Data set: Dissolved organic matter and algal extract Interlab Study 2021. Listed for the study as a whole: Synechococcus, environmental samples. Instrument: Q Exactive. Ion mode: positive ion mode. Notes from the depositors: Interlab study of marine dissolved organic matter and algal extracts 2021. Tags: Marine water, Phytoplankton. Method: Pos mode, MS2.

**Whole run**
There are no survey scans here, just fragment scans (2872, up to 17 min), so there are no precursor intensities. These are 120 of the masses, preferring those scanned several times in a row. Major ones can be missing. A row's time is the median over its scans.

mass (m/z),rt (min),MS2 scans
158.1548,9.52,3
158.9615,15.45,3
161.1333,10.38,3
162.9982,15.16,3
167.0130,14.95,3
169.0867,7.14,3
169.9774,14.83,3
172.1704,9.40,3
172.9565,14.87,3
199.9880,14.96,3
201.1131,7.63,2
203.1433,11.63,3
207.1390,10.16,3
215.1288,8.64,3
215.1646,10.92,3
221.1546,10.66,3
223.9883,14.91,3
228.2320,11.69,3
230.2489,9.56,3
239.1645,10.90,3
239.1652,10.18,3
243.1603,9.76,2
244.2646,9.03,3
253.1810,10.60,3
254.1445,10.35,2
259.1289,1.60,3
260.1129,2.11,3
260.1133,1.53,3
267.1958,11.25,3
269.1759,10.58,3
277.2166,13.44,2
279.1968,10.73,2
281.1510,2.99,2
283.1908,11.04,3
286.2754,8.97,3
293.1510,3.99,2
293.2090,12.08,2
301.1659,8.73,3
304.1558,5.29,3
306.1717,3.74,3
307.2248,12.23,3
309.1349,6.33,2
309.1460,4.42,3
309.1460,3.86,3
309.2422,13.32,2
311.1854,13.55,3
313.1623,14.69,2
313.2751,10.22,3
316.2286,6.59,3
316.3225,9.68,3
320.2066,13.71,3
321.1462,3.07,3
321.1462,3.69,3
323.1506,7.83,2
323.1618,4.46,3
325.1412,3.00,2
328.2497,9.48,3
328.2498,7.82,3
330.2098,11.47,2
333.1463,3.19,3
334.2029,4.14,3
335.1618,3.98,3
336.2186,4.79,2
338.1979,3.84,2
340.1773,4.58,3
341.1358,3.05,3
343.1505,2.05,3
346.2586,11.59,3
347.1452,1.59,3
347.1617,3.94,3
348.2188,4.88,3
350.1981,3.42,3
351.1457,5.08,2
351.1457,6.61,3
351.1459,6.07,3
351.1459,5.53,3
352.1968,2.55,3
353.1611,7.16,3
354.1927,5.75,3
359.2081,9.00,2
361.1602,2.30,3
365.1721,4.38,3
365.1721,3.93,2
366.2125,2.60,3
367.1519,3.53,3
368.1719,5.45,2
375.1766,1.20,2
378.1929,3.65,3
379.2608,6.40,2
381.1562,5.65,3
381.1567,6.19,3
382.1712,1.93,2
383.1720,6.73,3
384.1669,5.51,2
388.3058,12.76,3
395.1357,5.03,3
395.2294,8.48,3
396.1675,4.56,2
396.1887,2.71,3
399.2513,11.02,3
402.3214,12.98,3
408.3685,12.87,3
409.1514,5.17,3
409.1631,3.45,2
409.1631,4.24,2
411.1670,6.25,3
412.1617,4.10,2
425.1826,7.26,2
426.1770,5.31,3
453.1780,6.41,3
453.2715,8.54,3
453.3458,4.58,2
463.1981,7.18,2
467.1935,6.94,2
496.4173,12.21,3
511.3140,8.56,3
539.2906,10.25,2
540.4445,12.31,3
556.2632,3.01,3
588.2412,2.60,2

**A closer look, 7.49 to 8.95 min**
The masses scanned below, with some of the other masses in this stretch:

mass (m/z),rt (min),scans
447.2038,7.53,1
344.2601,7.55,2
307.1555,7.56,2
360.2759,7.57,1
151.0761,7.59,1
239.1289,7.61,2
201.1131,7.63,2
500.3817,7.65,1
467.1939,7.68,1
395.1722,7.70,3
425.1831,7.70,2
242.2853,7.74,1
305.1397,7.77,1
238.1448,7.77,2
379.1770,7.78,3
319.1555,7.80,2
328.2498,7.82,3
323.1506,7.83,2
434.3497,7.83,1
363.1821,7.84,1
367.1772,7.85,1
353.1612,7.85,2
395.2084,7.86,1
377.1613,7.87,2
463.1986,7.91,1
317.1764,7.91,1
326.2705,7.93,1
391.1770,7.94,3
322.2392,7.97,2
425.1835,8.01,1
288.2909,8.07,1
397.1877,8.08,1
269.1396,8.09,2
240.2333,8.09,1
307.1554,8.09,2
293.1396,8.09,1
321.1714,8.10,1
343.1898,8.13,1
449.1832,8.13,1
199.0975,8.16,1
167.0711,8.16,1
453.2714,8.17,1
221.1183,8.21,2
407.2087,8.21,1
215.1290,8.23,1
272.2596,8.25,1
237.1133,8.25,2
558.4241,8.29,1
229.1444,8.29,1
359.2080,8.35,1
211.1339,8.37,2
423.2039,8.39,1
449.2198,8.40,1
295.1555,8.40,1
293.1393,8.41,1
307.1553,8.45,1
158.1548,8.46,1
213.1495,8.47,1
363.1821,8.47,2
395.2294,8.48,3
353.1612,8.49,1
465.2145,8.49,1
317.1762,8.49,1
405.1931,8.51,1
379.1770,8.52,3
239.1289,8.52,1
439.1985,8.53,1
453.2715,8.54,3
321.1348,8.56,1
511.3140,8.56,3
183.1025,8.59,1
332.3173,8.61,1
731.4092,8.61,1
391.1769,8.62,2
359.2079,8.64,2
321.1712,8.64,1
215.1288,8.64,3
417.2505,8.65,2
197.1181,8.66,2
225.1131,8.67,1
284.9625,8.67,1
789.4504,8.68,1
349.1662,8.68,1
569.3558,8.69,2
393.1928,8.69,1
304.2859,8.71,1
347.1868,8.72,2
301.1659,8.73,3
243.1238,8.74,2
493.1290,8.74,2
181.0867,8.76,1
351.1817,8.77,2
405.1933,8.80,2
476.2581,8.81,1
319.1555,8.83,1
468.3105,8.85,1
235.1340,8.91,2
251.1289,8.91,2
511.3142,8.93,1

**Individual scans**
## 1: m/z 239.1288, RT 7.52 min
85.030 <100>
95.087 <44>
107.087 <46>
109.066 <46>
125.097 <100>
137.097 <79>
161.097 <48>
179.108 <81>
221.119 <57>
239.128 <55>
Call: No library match. No formula scored well. Precursor loses H2O to 221.119, C2H4O2 to 179.108, C5H8O4 to 107.087. By mass alone: 137.097 C9H13O+, 125.097 C8H13O+, 109.066 C7H9O+, 107.087 C8H11+, 95.087 C7H11+.

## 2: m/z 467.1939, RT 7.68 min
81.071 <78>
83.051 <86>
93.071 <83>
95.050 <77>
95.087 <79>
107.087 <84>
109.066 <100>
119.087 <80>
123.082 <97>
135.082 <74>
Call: Ion C23H31O10+, likely [M+H]+ of C23H30O10; structure open.
Fragment ions:
- 119.087 = C9H11+
- 109.066 = C7H9O+
- 107.087 = C8H11+
- 95.087 = C7H11+
- 95.050 = C6H7O+
- 93.071 = C7H9+
- 83.051 = C5H7O+
- 81.071 = C6H9+

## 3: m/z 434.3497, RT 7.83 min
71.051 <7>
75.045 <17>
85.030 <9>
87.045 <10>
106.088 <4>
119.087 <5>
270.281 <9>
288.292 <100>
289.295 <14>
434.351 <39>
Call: Composition C23H48NO6+; not identified further.
Fragment ions:
- 434.351 = C23H48NO6+ (precursor)
- 288.292 = C17H38NO2+
- 270.281 = C17H36NO+
- 119.087 = C9H11+
- 106.088 = C4H12NO2+
- 87.045 = C4H7O2+
- 85.030 = C4H5O2+
- 75.045 = C3H7O2+
- 71.051 = C4H7O+

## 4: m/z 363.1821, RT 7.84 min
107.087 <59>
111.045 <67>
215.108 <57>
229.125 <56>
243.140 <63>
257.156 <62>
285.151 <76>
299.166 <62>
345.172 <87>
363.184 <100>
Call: Ion C20H27O6+, likely [M+H]+ of C20H26O6; structure open.
Fragment ions:
- 363.184 = C20H27O6+ (precursor)
- 345.172 = C20H25O5+ (H2O lost)
- 299.166 = C19H23O3+ (CH2O2 + H2O lost)
- 285.151 = C18H21O3+ (C2H6O3 lost)
- 257.156 = C17H21O2+
- 243.140 = C16H19O2+
- 229.125 = C15H17O2+
- 215.108 = C14H15O2+
- 111.045 = C6H7O2+
- 107.087 = C8H11+

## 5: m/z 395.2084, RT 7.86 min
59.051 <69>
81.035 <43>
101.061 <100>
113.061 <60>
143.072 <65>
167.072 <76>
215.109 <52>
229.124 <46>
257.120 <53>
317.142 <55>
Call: Best ion formula, uncertain: C21H31O7+.
Fragment ions:
- 317.142 = C18H21O5+
- 229.124 = C15H17O2+
- 215.109 = C14H15O2+
- 167.072 = C9H11O3+
- 143.072 = C7H11O3+
- 113.061 = C6H9O2+
- 101.061 = C5H9O2+
- 81.035 = C5H5O+
- 59.051 = C3H7O+

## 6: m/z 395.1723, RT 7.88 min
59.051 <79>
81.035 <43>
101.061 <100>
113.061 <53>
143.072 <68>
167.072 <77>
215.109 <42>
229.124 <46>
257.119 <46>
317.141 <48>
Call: Ion C20H27O8+, likely [M+H]+ of C20H26O8; structure open.
Fragment ions:
- 317.141 = C18H21O5+ (C2H6O3 lost)
- 257.119 = C16H17O3+
- 229.124 = C15H17O2+
- 215.109 = C14H15O2+
- 167.072 = C9H11O3+
- 143.072 = C7H11O3+
- 113.061 = C6H9O2+
- 101.061 = C5H9O2+
- 81.035 = C5H5O+
- 59.051 = C3H7O+

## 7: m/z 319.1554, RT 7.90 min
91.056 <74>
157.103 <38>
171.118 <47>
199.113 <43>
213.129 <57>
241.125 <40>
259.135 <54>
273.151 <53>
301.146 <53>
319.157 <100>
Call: Composition C18H23O5+; not identified further.
Fragment ions:
- 319.157 = C18H23O5+ (precursor)
- 301.146 = C18H21O4+ (H2O lost)
- 273.151 = C17H21O3+ (CH2O2 lost)
- 259.135 = C16H19O3+ (C2H4O2 lost)
- 241.125 = C16H17O2+ (C2H6O3 lost)
- 213.129 = C15H17O+
- 199.113 = C14H15O+
- 171.118 = C13H15+
- 157.103 = C12H13+
- 91.056 = C7H7+

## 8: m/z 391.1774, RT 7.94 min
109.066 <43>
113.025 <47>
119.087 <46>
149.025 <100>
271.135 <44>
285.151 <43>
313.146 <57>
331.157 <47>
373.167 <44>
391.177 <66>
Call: Ion C21H27O7+, likely [M+H]+ of C21H26O7; structure open.
Fragment ions:
- 391.177 = C21H27O7+ (precursor)
- 373.167 = C21H25O6+ (H2O lost)
- 331.157 = C19H23O5+ (C2H4O2 lost)
- 313.146 = C19H21O4+ (C2H6O3 lost)
- 285.151 = C18H21O3+
- 271.135 = C17H19O3+
- 149.025 = C8H5O3+
- 119.087 = C9H11+
- 113.025 = C5H5O3+
- 109.066 = C7H9O+

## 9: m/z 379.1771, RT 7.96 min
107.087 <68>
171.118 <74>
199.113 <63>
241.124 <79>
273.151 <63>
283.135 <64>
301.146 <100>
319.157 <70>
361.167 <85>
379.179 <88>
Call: Ion C20H27O7+, likely [M+H]+ of C20H26O7; structure open.
Fragment ions:
- 379.179 = C20H27O7+ (precursor)
- 361.167 = C20H25O6+ (H2O lost)
- 319.157 = C18H23O5+ (C2H4O2 lost)
- 301.146 = C18H21O4+ (C2H6O3 lost)
- 283.135 = C18H19O3+
- 273.151 = C17H21O3+
- 241.124 = C16H17O2+
- 199.113 = C14H15O+
- 171.118 = C13H15+
- 107.087 = C8H11+

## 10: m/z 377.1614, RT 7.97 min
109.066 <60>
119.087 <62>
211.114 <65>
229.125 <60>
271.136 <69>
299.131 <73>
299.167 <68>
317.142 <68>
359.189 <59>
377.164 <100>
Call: Composition C20H25O7+; not identified further.
Fragment ions:
- 377.164 = C20H25O7+ (precursor)
- 317.142 = C18H21O5+ (C2H4O2 lost)
- 299.167 = C19H23O3+ (CH2O4 lost)
- 299.131 = C18H19O4+ (C2H6O3 lost)
- 271.136 = C17H19O3+
- 229.125 = C15H17O2+
- 211.114 = C15H15O+
- 119.087 = C9H11+
- 109.066 = C7H9O+

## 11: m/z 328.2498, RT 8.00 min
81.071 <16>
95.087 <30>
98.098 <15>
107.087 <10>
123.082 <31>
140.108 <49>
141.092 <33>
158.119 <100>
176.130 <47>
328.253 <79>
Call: Composition C18H34NO4+; not identified further.
Fragment ions:
- 328.253 = C18H34NO4+ (precursor)
- 176.130 = C8H18NO3+
- 158.119 = C8H16NO2+
- 141.092 = C8H13O2+
- 140.108 = C8H14NO+
- 107.087 = C8H11+
- 98.098 = C6H12N+
- 95.087 = C7H11+
- 81.071 = C6H9+

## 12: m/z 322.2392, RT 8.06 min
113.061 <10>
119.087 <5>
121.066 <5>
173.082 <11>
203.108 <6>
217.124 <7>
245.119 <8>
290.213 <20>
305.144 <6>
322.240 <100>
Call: Best ion formula, uncertain: C19H32NO3+.
Fragment ions:
- 322.240 = C19H32NO3+ (precursor)
- 290.213 = C18H28NO2+ (CH4O lost)
- 121.066 = C8H9O+
- 119.087 = C9H11+
- 113.061 = C6H9O2+

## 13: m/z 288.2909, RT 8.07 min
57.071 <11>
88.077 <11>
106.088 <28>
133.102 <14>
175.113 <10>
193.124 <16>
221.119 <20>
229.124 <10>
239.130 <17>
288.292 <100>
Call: Best ion formula, uncertain: C17H38NO2+.

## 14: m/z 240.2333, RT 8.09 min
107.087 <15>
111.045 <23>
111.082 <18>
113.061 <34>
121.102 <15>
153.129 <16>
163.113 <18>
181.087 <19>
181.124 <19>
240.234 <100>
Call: Best ion formula, uncertain: C15H30NO+. This spectrum alone may not be enough to confirm it.

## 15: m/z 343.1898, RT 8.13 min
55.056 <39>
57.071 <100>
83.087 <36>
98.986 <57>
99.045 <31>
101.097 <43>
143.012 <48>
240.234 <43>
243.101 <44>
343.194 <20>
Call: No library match. No formula scored well. By mass alone: 101.097 C6H13O+, 99.045 C5H7O2+.

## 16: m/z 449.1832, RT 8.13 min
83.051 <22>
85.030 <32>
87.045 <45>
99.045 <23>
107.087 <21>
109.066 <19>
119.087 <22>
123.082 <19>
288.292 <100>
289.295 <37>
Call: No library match. No formula scored well. By mass alone: 119.087 C9H11+, 109.066 C7H9O+, 107.087 C8H11+, 99.045 C5H7O2+.

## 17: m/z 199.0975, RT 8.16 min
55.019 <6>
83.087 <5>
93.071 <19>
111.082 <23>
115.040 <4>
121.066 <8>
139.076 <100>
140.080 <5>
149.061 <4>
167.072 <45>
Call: Ion C10H15O4+, likely [M+H]+ of C10H14O4; structure open.
Fragment ions:
- 167.072 = C9H11O3+ (CH4O lost)
- 139.076 = C8H11O2+ (C2H4O2 lost)
- 121.066 = C8H9O+ (C2H6O3 lost)
- 115.040 = C5H7O3+ (C5H8O lost)
- 111.082 = C7H11O+ (C3H4O3 lost)
- 93.071 = C7H9+
- 83.087 = C6H11+
- 55.019 = C3H3O+

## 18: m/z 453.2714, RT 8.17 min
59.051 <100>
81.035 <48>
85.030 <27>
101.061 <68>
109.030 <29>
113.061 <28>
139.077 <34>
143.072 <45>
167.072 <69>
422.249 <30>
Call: Ion C21H41O10+, likely [M+H]+ of C21H40O10; structure open. This scan alone may not settle the call.
Fragment ions:
- 167.072 = C9H11O3+
- 143.072 = C7H11O3+
- 139.077 = C8H11O2+
- 113.061 = C6H9O2+
- 109.030 = C6H5O2+
- 101.061 = C5H9O2+
- 85.030 = C4H5O2+
- 81.035 = C5H5O+
- 59.051 = C3H7O+

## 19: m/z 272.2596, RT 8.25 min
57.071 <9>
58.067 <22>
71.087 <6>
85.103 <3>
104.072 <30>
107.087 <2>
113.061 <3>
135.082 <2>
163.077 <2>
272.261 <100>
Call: [M+H]+ of C16H33NO2; probably 2-(Dodecyldimethylammonio)acetate, CCCCCCCCCCCC[N+](C)(C)CC(=O)[O-] or a near isomer. Class: Carboxylic acids and derivatives.
Fragment ions:
- 272.261 = C16H34NO2+ (precursor)
- 113.061 = C6H9O2+
- 107.087 = C8H11+
- 104.072 = C4H10NO2+
- 85.103 = C6H13+
- 71.087 = C5H11+
- 58.067 = C3H8N+
- 57.071 = C4H9+

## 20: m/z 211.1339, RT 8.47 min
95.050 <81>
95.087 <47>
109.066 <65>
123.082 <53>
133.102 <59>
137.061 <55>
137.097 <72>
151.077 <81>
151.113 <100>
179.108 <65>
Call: Composition C12H19O3+; not identified further.
Fragment ions:
- 179.108 = C11H15O2+ (CH4O lost)
- 151.113 = C10H15O+ (C2H4O2 lost)
- 151.077 = C9H11O2+ (C3H8O lost)
- 137.097 = C9H13O+ (C3H6O2 lost)
- 137.061 = C8H9O2+ (C4H10O lost)
- 109.066 = C7H9O+
- 95.087 = C7H11+
- 95.050 = C6H7O+

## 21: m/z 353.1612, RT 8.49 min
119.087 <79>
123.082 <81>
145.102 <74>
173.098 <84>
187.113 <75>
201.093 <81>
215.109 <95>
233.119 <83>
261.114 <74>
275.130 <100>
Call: Ion C18H25O7+, likely [M+H]+ of C18H24O7; structure open.
Fragment ions:
- 275.130 = C16H19O4+ (C2H6O3 lost)
- 261.114 = C15H17O4+ (C3H8O3 lost)
- 233.119 = C14H17O3+
- 215.109 = C14H15O2+
- 201.093 = C13H13O2+
- 187.113 = C13H15O+
- 173.098 = C12H13O+
- 119.087 = C9H11+

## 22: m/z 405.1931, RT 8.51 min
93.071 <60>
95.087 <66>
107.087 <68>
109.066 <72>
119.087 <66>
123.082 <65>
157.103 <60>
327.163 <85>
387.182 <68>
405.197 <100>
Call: Ion C22H29O7+, likely [M+H]+ of C22H28O7; structure open.
Fragment ions:
- 405.197 = C22H29O7+ (precursor)
- 327.163 = C20H23O4+ (C2H6O3 lost)
- 157.103 = C12H13+
- 119.087 = C9H11+
- 109.066 = C7H9O+
- 107.087 = C8H11+
- 95.087 = C7H11+
- 93.071 = C7H9+

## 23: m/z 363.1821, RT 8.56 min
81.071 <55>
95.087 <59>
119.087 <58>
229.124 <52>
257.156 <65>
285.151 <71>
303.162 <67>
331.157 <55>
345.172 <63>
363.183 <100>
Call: Ion C20H27O6+, likely [M+H]+ of C20H26O6; structure open.
Fragment ions:
- 363.183 = C20H27O6+ (precursor)
- 345.172 = C20H25O5+ (H2O lost)
- 331.157 = C19H23O5+ (CH4O lost)
- 303.162 = C18H23O4+ (C2H4O2 lost)
- 285.151 = C18H21O3+ (C2H6O3 lost)
- 257.156 = C17H21O2+
- 229.124 = C15H17O2+
- 119.087 = C9H11+
- 95.087 = C7H11+
- 81.071 = C6H9+

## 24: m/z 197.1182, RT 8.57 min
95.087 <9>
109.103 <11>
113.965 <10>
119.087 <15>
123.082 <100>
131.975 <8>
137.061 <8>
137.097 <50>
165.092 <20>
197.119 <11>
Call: Composition C11H17O3+; not identified further.
Fragment ions:
- 197.119 = C11H17O3+ (precursor)
- 165.092 = C10H13O2+ (CH4O lost)
- 137.097 = C9H13O+ (C2H4O2 lost)
- 137.061 = C8H9O2+ (C3H8O lost)
- 119.087 = C9H11+ (C2H6O3 lost)
- 109.103 = C8H13+ (C3H4O3 lost)
- 95.087 = C7H11+

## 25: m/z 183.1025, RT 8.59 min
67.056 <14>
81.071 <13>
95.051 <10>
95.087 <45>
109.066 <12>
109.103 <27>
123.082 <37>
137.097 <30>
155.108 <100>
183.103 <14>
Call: Composition C10H15O3+; not identified further.
Fragment ions:
- 183.103 = C10H15O3+ (precursor)
- 155.108 = C9H15O2+ (CO lost)
- 137.097 = C9H13O+ (CH2O2 lost)
- 109.103 = C8H13+ (C2H2O3 lost)
- 109.066 = C7H9O+ (C3H6O2 lost)
- 95.087 = C7H11+ (C3H4O3 lost)
- 95.051 = C6H7O+ (C4H8O2 lost)
- 81.071 = C6H9+
- 67.056 = C5H7+

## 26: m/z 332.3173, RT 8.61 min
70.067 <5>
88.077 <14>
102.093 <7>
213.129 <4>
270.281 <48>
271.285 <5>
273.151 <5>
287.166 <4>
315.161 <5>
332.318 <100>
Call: Composition C19H42NO3+; not identified further.
Fragment ions:
- 332.318 = C19H42NO3+ (precursor)
- 270.281 = C17H36NO+ (C2H6O2 lost)
- 102.093 = C5H12NO+
- 88.077 = C4H10NO+
- 70.067 = C4H8N+

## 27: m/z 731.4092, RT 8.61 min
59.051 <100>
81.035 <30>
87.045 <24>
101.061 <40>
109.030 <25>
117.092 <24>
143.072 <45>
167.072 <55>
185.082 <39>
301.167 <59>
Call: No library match. No formula scored well. By mass alone: 143.072 C7H11O3+, 117.092 C6H13O2+, 109.030 C6H5O2+, 101.061 C5H9O2+.

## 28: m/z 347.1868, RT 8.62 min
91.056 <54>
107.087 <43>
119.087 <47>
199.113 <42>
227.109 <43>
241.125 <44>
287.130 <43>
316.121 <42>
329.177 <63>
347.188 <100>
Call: Composition C20H27O5+; not identified further.
Fragment ions:
- 347.188 = C20H27O5+ (precursor)
- 329.177 = C20H25O4+ (H2O lost)
- 287.130 = C17H19O4+ (C3H8O lost)
- 241.125 = C16H17O2+
- 227.109 = C15H15O2+
- 199.113 = C14H15O+
- 119.087 = C9H11+
- 107.087 = C8H11+
- 91.056 = C7H7+

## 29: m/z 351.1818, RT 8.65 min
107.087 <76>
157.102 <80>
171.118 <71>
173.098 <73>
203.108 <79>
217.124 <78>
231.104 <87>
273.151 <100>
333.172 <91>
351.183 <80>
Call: Ion C19H27O6+, likely [M+H]+ of C19H26O6; structure open.
Fragment ions:
- 351.183 = C19H27O6+ (precursor)
- 333.172 = C19H25O5+ (H2O lost)
- 273.151 = C17H21O3+ (C2H6O3 lost)
- 231.104 = C14H15O3+
- 217.124 = C14H17O2+
- 203.108 = C13H15O2+
- 173.098 = C12H13O+
- 171.118 = C13H15+
- 157.102 = C12H13+
- 107.087 = C8H11+

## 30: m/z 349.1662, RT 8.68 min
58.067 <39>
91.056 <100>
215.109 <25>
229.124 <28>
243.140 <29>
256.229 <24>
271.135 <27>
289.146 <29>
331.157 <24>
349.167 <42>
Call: Composition C19H25O6+; not identified further.
Fragment ions:
- 349.167 = C19H25O6+ (precursor)
- 331.157 = C19H23O5+ (H2O lost)
- 289.146 = C17H21O4+ (C2H4O2 lost)
- 271.135 = C17H19O3+ (C2H6O3 lost)
- 243.140 = C16H19O2+
- 229.124 = C15H17O2+
- 215.109 = C14H15O2+
- 91.056 = C7H7+

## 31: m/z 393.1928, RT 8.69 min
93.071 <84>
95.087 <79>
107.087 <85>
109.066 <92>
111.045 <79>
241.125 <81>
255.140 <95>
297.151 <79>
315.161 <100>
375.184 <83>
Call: Composition C21H29O7+; not identified further.
Fragment ions:
- 375.184 = C21H27O6+ (H2O lost)
- 315.161 = C19H23O4+ (C2H6O3 lost)
- 297.151 = C19H21O3+
- 255.140 = C17H19O2+
- 241.125 = C16H17O2+
- 111.045 = C6H7O2+
- 109.066 = C7H9O+
- 107.087 = C8H11+
- 95.087 = C7H11+
- 93.071 = C7H9+

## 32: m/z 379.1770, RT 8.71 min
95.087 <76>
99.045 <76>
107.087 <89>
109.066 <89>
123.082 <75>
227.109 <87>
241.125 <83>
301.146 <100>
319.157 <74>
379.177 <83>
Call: Ion C20H27O7+, likely [M+H]+ of C20H26O7; structure open.
Candidates for C20H26O7 [M+H]+, with the chance of each:
- 0.09 COC(=O)CC1OC(=O)C=C2C3(C)CCCC(C)(C(C)=O)C3C(O)C3OC213
- 0.04 COC1C2OC(=O)C(C2C(C)C)C2C3OC3C3(CC(C(C)=O)C(=O)O3)C12C (in silico)
- 0.03 C=C(C)C1CC(=O)CC2OC(C)(CC2=O)CC2OC(=O)C3(OC23)C(OC)C1 (in silico)
- 0.84 none of these
Fragment ions:
- 379.177 = C20H27O7+ (precursor)
- 319.157 = C18H23O5+ (C2H4O2 lost)
- 301.146 = C18H21O4+ (C2H6O3 lost)
- 241.125 = C16H17O2+
- 227.109 = C15H15O2+
- 109.066 = C7H9O+
- 107.087 = C8H11+
- 99.045 = C5H7O2+
- 95.087 = C7H11+

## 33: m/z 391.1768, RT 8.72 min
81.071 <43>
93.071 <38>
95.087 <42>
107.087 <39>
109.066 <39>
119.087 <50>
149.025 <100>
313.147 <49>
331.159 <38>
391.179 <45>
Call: Ion C21H27O7+, likely [M+H]+ of C21H26O7; structure open.
Fragment ions:
- 391.179 = C21H27O7+ (precursor)
- 313.147 = C19H21O4+ (C2H6O3 lost)
- 149.025 = C8H5O3+
- 119.087 = C9H11+
- 109.066 = C7H9O+
- 107.087 = C8H11+
- 95.087 = C7H11+
- 93.071 = C7H9+
- 81.071 = C6H9+

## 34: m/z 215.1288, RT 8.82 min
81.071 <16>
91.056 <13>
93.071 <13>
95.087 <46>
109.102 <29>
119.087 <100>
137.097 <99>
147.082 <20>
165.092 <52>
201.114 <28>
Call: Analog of 10-Methoxy-10-oxodecanoic acid (COC(=O)CCCCCCCCC(=O)O); mass difference -2.0157, -H2. Likely C11H18O4, observed as [M+H]+. Probably two fewer hydrogens (one more ring or double bond); the site is not known. Treat the relationship as a lead only.
Fragment ions:
- 201.114 = C10H17O4+ (CH2 lost)
- 165.092 = C10H13O2+
- 147.082 = C10H11O+
- 137.097 = C9H13O+ (C2H6O3 lost)
- 119.087 = C9H11+
- 109.102 = C8H13+
- 95.087 = C7H11+
- 93.071 = C7H9+
- 91.056 = C7H7+
- 81.071 = C6H9+

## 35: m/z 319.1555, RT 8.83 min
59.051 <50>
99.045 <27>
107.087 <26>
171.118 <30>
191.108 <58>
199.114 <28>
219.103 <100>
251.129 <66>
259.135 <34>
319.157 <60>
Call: Composition C18H23O5+; not identified further.
Fragment ions:
- 319.157 = C18H23O5+ (precursor)
- 259.135 = C16H19O3+ (C2H4O2 lost)
- 251.129 = C14H19O4+ (C4H4O lost)
- 219.103 = C13H15O3+
- 199.114 = C14H15O+
- 191.108 = C12H15O2+
- 171.118 = C13H15+
- 107.087 = C8H11+
- 99.045 = C5H7O2+
- 59.051 = C3H7O+

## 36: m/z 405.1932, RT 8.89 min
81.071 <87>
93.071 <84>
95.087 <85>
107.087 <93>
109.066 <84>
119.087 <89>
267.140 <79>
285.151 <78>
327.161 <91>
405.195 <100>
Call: Ion C22H29O7+, likely [M+H]+ of C22H28O7; structure open.
Fragment ions:
- 405.195 = C22H29O7+ (precursor)
- 327.161 = C20H23O4+ (C2H6O3 lost)
- 285.151 = C18H21O3+
- 267.140 = C18H19O2+
- 119.087 = C9H11+
- 109.066 = C7H9O+
- 107.087 = C8H11+
- 95.087 = C7H11+
- 93.071 = C7H9+
- 81.071 = C6H9+

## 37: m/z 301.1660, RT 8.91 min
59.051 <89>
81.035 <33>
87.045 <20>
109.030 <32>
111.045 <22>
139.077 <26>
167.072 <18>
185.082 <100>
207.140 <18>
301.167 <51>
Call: Ion C15H25O6+, likely [M+H]+ of C15H24O6; structure open.
Fragment ions:
- 301.167 = C15H25O6+ (precursor)
- 207.140 = C13H19O2+ (C2H6O4 lost)
- 185.082 = C9H13O4+
- 167.072 = C9H11O3+
- 139.077 = C8H11O2+
- 111.045 = C6H7O2+
- 109.030 = C6H5O2+
- 87.045 = C4H7O2+
- 81.035 = C5H5O+
- 59.051 = C3H7O+

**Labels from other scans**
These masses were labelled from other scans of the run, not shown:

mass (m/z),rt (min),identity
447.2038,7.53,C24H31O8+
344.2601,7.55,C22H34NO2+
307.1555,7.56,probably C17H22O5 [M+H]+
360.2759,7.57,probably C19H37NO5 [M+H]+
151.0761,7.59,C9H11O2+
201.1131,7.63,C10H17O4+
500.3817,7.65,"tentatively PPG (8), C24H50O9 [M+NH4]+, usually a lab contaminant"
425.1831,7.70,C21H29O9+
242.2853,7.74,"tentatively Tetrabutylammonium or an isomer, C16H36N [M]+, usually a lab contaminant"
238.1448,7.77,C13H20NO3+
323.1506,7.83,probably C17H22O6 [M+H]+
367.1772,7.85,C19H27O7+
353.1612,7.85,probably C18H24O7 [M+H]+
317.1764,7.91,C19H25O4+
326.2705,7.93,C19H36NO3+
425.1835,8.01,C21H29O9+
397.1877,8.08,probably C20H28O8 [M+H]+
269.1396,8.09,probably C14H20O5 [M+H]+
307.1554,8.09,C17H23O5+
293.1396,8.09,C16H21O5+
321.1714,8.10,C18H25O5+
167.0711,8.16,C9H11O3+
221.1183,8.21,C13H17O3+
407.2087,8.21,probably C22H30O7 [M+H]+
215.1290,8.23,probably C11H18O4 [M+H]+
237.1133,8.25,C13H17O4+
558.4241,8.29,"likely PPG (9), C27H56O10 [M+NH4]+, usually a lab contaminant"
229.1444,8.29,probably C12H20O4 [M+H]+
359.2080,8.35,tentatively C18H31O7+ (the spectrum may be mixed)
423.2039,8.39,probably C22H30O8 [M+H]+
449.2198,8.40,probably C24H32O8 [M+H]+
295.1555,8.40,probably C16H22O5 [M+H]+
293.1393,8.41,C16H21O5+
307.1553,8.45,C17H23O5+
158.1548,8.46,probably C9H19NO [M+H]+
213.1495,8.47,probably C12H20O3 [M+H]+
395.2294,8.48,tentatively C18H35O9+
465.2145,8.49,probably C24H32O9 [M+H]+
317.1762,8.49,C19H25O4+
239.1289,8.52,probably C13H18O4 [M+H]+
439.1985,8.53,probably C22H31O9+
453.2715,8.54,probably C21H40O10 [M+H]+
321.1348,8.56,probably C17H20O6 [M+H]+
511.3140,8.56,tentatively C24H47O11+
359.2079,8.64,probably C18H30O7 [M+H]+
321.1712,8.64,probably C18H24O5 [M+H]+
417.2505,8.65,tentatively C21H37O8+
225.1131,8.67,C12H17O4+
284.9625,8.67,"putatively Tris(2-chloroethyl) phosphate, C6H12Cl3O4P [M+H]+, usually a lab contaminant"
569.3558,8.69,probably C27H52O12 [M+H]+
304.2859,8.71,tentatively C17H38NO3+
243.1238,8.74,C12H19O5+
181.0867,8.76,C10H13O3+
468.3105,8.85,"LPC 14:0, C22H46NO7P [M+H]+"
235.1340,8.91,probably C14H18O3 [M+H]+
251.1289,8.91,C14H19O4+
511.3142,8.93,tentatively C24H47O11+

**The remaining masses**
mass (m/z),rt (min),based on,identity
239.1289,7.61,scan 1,unknown
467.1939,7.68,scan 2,probably C23H30O10 [M+H]+
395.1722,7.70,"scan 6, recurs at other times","probably C20H26O8 [M+H]+ (perhaps background, or a peak's tail)"
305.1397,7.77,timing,probably [M+H-H2O]+ of the molecule that gives 323.1506 (C17H22O6)
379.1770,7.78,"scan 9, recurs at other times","probably C20H26O7 [M+H]+ (perhaps background, or a peak's tail)"
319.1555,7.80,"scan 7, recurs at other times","C18H23O5+ (perhaps background, or a peak's tail)"
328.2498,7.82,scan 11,C18H34NO4+
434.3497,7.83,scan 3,C23H48NO6+
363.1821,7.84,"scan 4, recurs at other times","probably C20H26O6 [M+H]+ (perhaps background, or a peak's tail)"
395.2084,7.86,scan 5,tentatively C21H31O7+
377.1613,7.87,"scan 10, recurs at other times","C20H25O7+ (perhaps background, or a peak's tail)"
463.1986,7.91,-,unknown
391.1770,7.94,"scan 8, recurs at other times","probably C21H26O7 [M+H]+ (perhaps background, or a peak's tail)"
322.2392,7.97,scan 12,tentatively C19H32NO3+
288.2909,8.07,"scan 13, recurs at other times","tentatively C17H38NO2+ (perhaps background, or a peak's tail)"
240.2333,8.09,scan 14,tentatively C15H30NO+
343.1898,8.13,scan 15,unknown
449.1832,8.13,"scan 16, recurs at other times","unknown (perhaps background, or a peak's tail)"
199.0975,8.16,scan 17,probably C10H14O4 [M+H]+
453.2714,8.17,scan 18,probably C21H40O10 [M+H]+
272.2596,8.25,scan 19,"likely 2-(Dodecyldimethylammonio)acetate or an isomer, C16H33NO2 [M+H]+, usually a lab contaminant"
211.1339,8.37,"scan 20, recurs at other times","C12H19O3+ (perhaps background, or a peak's tail)"
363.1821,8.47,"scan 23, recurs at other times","probably C20H26O6 [M+H]+ (perhaps background, or a peak's tail)"
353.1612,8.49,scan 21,probably C18H24O7 [M+H]+
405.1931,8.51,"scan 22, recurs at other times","probably C22H28O7 [M+H]+ (perhaps background, or a peak's tail)"
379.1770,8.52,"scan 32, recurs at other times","probably C20H26O7 [M+H]+ (perhaps background, or a peak's tail)"
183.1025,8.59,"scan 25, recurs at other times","C10H15O3+ (perhaps background, or a peak's tail)"
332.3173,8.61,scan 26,C19H42NO3+
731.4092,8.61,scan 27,unknown
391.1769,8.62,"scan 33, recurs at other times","probably C21H26O7 [M+H]+ (perhaps background, or a peak's tail)"
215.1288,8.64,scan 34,probably C11H18O4 [M+H]+
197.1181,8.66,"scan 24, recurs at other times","C11H17O3+ (perhaps background, or a peak's tail)"
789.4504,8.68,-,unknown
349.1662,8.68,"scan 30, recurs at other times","C19H25O6+ (perhaps background, or a peak's tail)"
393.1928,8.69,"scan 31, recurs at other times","C21H29O7+ (perhaps background, or a peak's tail)"
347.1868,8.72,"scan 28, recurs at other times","C20H27O5+ (perhaps background, or a peak's tail)"
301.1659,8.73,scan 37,probably C15H24O6 [M+H]+
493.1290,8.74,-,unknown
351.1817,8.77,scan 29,probably C19H26O6 [M+H]+
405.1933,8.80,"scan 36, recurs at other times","probably C22H28O7 [M+H]+ (perhaps background, or a peak's tail)"
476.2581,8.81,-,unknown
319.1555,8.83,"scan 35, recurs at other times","C18H23O5+ (perhaps background, or a peak's tail)"

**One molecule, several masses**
- At 7.83 min, 2 masses probably come from one molecule, C17H22O6: 323.1506 [M+H]+ and 305.1397 [M+H-H2O]+.